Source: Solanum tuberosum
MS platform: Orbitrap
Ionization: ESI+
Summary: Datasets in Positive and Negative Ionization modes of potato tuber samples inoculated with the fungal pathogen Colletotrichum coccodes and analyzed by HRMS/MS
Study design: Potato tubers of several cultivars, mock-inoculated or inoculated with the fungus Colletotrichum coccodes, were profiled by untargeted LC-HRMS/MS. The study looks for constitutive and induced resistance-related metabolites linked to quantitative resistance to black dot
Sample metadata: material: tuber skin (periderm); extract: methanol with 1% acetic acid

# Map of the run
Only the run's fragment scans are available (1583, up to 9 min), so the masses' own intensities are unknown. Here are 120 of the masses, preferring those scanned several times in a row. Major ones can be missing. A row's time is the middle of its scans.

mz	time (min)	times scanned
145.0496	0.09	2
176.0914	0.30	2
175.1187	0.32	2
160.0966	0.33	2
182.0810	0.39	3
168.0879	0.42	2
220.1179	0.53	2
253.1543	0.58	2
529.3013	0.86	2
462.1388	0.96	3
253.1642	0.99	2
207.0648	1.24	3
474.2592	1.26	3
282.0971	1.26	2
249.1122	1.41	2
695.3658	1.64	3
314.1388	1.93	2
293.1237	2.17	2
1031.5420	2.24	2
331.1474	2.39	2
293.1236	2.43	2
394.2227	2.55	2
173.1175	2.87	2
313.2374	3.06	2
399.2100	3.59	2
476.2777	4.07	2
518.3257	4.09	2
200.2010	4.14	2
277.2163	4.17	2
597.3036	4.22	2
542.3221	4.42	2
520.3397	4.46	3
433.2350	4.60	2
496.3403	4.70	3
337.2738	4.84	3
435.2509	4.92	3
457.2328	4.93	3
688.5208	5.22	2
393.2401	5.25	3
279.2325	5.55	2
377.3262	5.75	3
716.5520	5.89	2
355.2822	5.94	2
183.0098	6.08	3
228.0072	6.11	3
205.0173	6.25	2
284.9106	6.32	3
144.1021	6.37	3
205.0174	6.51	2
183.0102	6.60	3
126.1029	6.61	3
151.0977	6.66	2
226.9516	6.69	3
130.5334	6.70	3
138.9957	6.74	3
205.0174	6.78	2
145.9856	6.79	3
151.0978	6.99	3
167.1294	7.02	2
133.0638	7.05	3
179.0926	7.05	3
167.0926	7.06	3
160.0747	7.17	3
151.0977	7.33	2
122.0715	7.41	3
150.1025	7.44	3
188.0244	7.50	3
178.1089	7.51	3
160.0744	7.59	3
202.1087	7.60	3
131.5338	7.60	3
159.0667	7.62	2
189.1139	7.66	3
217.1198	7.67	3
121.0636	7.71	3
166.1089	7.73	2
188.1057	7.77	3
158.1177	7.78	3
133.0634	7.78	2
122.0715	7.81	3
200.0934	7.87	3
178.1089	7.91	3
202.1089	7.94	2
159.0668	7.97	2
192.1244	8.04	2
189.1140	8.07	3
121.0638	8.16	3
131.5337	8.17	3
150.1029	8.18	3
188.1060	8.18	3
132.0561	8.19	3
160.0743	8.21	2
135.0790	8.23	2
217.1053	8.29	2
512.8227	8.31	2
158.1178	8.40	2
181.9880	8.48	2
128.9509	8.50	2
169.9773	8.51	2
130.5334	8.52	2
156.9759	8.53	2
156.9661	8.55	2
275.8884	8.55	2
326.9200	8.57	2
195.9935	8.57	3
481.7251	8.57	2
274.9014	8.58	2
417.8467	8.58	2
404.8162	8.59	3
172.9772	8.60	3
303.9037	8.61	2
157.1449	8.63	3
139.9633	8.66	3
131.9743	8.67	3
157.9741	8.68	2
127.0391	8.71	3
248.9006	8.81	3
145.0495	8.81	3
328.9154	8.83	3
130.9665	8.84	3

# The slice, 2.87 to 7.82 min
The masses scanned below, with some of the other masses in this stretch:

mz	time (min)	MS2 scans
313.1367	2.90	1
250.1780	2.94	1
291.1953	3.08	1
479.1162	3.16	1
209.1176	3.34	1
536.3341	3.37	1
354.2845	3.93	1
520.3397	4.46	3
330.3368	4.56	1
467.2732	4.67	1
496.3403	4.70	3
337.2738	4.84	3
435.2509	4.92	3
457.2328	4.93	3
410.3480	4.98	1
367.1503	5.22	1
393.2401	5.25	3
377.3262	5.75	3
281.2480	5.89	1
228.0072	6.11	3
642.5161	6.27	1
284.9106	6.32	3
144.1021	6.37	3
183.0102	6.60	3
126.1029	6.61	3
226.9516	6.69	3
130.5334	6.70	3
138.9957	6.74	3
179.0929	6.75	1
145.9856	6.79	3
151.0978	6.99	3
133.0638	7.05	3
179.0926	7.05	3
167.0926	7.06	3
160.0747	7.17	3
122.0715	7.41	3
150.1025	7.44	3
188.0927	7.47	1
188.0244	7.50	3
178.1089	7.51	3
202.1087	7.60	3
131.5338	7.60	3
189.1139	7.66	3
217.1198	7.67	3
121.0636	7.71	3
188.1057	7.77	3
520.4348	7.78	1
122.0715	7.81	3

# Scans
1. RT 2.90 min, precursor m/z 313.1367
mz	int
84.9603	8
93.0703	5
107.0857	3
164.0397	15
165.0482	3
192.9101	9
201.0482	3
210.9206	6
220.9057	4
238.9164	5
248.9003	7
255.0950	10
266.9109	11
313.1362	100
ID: Low-mass fragments fit 107.0857 C8H11+, 93.0703 C7H9+.

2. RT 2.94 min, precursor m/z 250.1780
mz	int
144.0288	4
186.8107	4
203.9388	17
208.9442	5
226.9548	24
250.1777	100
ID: Likely inorganic or metal-containing ion. Estimated probability 0.80.

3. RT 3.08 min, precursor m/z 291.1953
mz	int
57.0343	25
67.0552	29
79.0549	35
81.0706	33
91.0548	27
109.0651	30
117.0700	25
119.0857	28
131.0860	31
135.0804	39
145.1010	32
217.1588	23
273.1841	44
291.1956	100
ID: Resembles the [M+H-H2O]+ spectrum of FA 18:3;O2 (m/z 293.2111); the precursor differs by -H2. 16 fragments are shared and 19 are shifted. Ion formula C18H27O3+. The formula is firmer than the structure.
Fragment ions:
57.0343 = C3H5O+
67.0552 = C5H7+
79.0549 = C6H7+
81.0706 = C6H9+
91.0548 = C7H7+
109.0651 = C7H9O+
117.0700 = C9H9+
119.0857 = C9H11+
131.0860 = C10H11+
135.0804 = C9H11O+
145.1010 = C11H13+
273.1841 = C18H25O2+ (H2O lost)
291.1956 = C18H27O3+ (precursor)

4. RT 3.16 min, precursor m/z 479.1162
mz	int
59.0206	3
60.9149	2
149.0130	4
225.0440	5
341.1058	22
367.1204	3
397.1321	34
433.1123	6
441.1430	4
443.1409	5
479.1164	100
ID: Mass differences fit HCl to 443.1409, CH2O2 to 433.1123.

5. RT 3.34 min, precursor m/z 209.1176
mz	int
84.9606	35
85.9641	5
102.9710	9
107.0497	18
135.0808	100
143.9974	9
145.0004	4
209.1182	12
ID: Best ion formula, uncertain: C12H17O3+. The call may need more than this one scan. Estimated probability 0.78.
Fragment ions:
107.0497 = C7H7O+
135.0808 = C9H11O+ (C3H6O2 lost)
209.1182 = C12H17O3+ (precursor)

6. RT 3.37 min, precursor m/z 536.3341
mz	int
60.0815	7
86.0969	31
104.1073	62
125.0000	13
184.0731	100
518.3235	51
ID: Tentatively the lipid LPC 18:2;O (C26H50NO8P, [M+H]+). Estimated probability 0.95.
Fragment ions:
60.0815 = C3H10N+
86.0969 = C5H12N+
104.1073 = C5H14NO+
125.0000 = C2H6O4P+
184.0731 = C5H15NO4P+
518.3235 = C26H49NO7P+ (H2O lost)

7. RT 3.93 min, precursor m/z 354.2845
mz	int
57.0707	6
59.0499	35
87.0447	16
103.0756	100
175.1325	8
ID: Ion C17H40NO6+, likely [M+NH4]+ of C17H36O6; structure open. Estimated probability 0.95. Class: Organooxygen compounds.
Structure candidates for C17H36O6 [M+NH4]+, most likely first:
CCCCOCCOCCOCOCCOCCOCCCC, p=0.42
none of these, p=0.58
Fragment ions:
57.0707 = C4H9+
59.0499 = C3H7O+
87.0447 = C4H7O2+
103.0756 = C5H11O2+
175.1325 = C9H19O3+

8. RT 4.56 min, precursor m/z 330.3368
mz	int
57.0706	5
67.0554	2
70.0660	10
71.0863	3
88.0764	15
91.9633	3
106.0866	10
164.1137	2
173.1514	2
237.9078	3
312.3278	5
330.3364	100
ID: Composition C20H44NO2+; not identified further. Estimated probability 1.00.
Fragment ions:
57.0706 = C4H9+
67.0554 = C5H7+
71.0863 = C5H11+
312.3278 = C20H42NO+ (H2O lost)
330.3364 = C20H44NO2+ (precursor)

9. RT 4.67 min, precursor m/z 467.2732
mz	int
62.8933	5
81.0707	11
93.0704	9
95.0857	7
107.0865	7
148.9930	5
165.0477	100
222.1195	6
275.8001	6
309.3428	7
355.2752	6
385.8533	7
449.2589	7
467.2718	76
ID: Low-mass fragments fit 107.0865 C8H11+, 95.0857 C7H11+, 93.0704 C7H9+, 81.0707 C6H9+.

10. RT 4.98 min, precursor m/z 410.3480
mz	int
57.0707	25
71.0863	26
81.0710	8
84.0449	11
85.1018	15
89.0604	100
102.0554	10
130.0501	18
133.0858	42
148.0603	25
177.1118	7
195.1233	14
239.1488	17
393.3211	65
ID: Composition C21H48NO6+; not identified further. Estimated probability 0.99. Class: Organooxygen compounds.
Fragment ions:
57.0707 = C4H9+
71.0863 = C5H11+
81.0710 = C6H9+
85.1018 = C6H13+
195.1233 = C8H19O5+
239.1488 = C10H23O6+
393.3211 = C21H45O6+ (NH3 lost)

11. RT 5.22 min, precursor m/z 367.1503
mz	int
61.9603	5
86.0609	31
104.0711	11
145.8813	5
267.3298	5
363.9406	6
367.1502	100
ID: Low-mass fragments fit 104.0711 C4H10NO2+, 86.0609 C4H8NO+.

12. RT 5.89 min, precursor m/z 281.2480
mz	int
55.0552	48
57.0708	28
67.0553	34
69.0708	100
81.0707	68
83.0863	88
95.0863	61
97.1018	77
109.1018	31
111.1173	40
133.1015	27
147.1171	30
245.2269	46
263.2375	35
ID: Composition C18H33O2+; not identified further. Estimated probability 1.00. Class: Fatty Acyls.
Fragment ions:
55.0552 = C4H7+
57.0708 = C4H9+
67.0553 = C5H7+
69.0708 = C5H9+
81.0707 = C6H9+
83.0863 = C6H11+
95.0863 = C7H11+
97.1018 = C7H13+
109.1018 = C8H13+
111.1173 = C8H15+
133.1015 = C10H13+
147.1171 = C11H15+
245.2269 = C18H29+ (2 H2O lost)
263.2375 = C18H31O+ (H2O lost)

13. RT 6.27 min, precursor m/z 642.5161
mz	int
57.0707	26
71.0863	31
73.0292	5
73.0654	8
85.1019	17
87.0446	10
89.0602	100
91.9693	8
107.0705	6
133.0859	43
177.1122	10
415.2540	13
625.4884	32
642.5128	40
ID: Ion C33H72NO10+, likely [M+NH4]+ of C33H68O10; structure open. Estimated probability 0.95. Class: Organooxygen compounds.
Fragment ions:
57.0707 = C4H9+
71.0863 = C5H11+
73.0292 = C3H5O2+
73.0654 = C4H9O+
85.1019 = C6H13+
87.0446 = C4H7O2+
89.0602 = C4H9O2+
107.0705 = C4H11O3+
133.0859 = C6H13O3+
177.1122 = C8H17O4+
415.2540 = C18H39O10+
625.4884 = C33H69O10+ (NH3 lost)
642.5128 = C33H72NO10+ (precursor)

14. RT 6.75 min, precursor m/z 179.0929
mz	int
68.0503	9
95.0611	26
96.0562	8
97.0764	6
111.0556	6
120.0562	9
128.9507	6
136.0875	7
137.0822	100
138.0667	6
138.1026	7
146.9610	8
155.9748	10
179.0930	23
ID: Composition C8H11N4O+; not identified further. Estimated probability 0.99.
Fragment ions:
68.0503 = C4H6N+
95.0611 = C5H7N2+ (C3H4N2O lost)
96.0562 = C4H6N3+ (C4H5NO lost)
97.0764 = C5H9N2+ (C3H2N2O lost)
111.0556 = C5H7N2O+ (C3H4N2 lost)
120.0562 = C6H6N3+ (C2H5NO lost)
136.0875 = C7H10N3+ (HNCO lost)
137.0822 = C6H9N4+ (C2H2O lost)
138.0667 = C6H8N3O+ (C2H3N lost)
179.0930 = C8H11N4O+ (precursor)

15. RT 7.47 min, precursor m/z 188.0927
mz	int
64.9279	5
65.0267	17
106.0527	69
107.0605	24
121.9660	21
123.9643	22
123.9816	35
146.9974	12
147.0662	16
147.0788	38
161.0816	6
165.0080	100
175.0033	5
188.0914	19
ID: Best ion formula, uncertain: C9H10N5+. The call may need more than this one scan.

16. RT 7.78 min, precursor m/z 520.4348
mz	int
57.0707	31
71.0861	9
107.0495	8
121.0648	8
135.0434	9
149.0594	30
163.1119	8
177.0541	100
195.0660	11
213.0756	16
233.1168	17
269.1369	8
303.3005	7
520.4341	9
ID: Ion C32H58NO4+, likely [M+NH4]+ of C32H54O4; structure open. Estimated probability 0.95.
Fragment ions:
57.0707 = C4H9+
71.0861 = C5H11+
107.0495 = C7H7O+
121.0648 = C8H9O+
135.0434 = C8H7O2+
149.0594 = C9H9O2+
163.1119 = C11H15O+
177.0541 = C10H9O3+
195.0660 = C10H11O4+
233.1168 = C14H17O3+
520.4341 = C32H58NO4+ (precursor)

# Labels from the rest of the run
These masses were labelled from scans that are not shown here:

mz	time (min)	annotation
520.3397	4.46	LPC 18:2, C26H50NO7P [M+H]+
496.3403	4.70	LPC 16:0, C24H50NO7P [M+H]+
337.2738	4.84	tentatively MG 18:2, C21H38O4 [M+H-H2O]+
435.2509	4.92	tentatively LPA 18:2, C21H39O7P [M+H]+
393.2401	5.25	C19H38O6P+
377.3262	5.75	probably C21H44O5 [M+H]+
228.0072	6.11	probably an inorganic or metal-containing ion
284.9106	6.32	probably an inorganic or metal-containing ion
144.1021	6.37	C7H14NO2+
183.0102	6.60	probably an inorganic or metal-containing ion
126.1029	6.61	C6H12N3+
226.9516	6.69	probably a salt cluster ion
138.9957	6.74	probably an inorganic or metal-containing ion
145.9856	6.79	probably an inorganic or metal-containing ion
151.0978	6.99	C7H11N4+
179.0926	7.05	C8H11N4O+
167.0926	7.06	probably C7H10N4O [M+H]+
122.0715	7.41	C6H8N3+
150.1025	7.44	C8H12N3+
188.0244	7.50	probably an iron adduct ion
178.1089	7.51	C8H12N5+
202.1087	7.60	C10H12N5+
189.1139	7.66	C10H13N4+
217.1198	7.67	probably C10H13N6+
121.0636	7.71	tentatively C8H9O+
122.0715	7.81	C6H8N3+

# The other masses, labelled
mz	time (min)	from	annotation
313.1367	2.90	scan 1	unassigned
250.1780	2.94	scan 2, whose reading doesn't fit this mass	unassigned
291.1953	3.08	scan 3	C18H27O3+
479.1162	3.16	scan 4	unassigned
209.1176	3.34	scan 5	tentatively C12H17O3+
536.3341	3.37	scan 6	tentatively LPC 18:2;O, C26H50NO8P [M+H]+
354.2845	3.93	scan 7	probably C17H36O6 [M+NH4]+
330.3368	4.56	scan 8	C20H44NO2+
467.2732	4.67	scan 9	unassigned
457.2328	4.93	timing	probably [M+Na]+ of the molecule that gives 435.2509 (tentatively LPA 18:2)
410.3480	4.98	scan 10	C21H48NO6+
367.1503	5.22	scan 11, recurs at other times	unassigned (perhaps background, or a peak's tail)
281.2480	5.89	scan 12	C18H33O2+
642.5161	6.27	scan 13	probably C33H68O10 [M+NH4]+
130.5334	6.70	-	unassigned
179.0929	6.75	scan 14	C8H11N4O+
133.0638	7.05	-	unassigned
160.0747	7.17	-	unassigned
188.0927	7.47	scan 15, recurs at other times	tentatively C9H10N5+ (perhaps background, or a peak's tail)
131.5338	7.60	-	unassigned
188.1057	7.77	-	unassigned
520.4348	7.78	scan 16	probably C32H54O4 [M+NH4]+

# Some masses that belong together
- At 4.92 min, 2 masses probably come from one molecule, tentatively LPA 18:2 (C21H39O7P): 435.2509 [M+H]+ and 457.2328 [M+Na]+.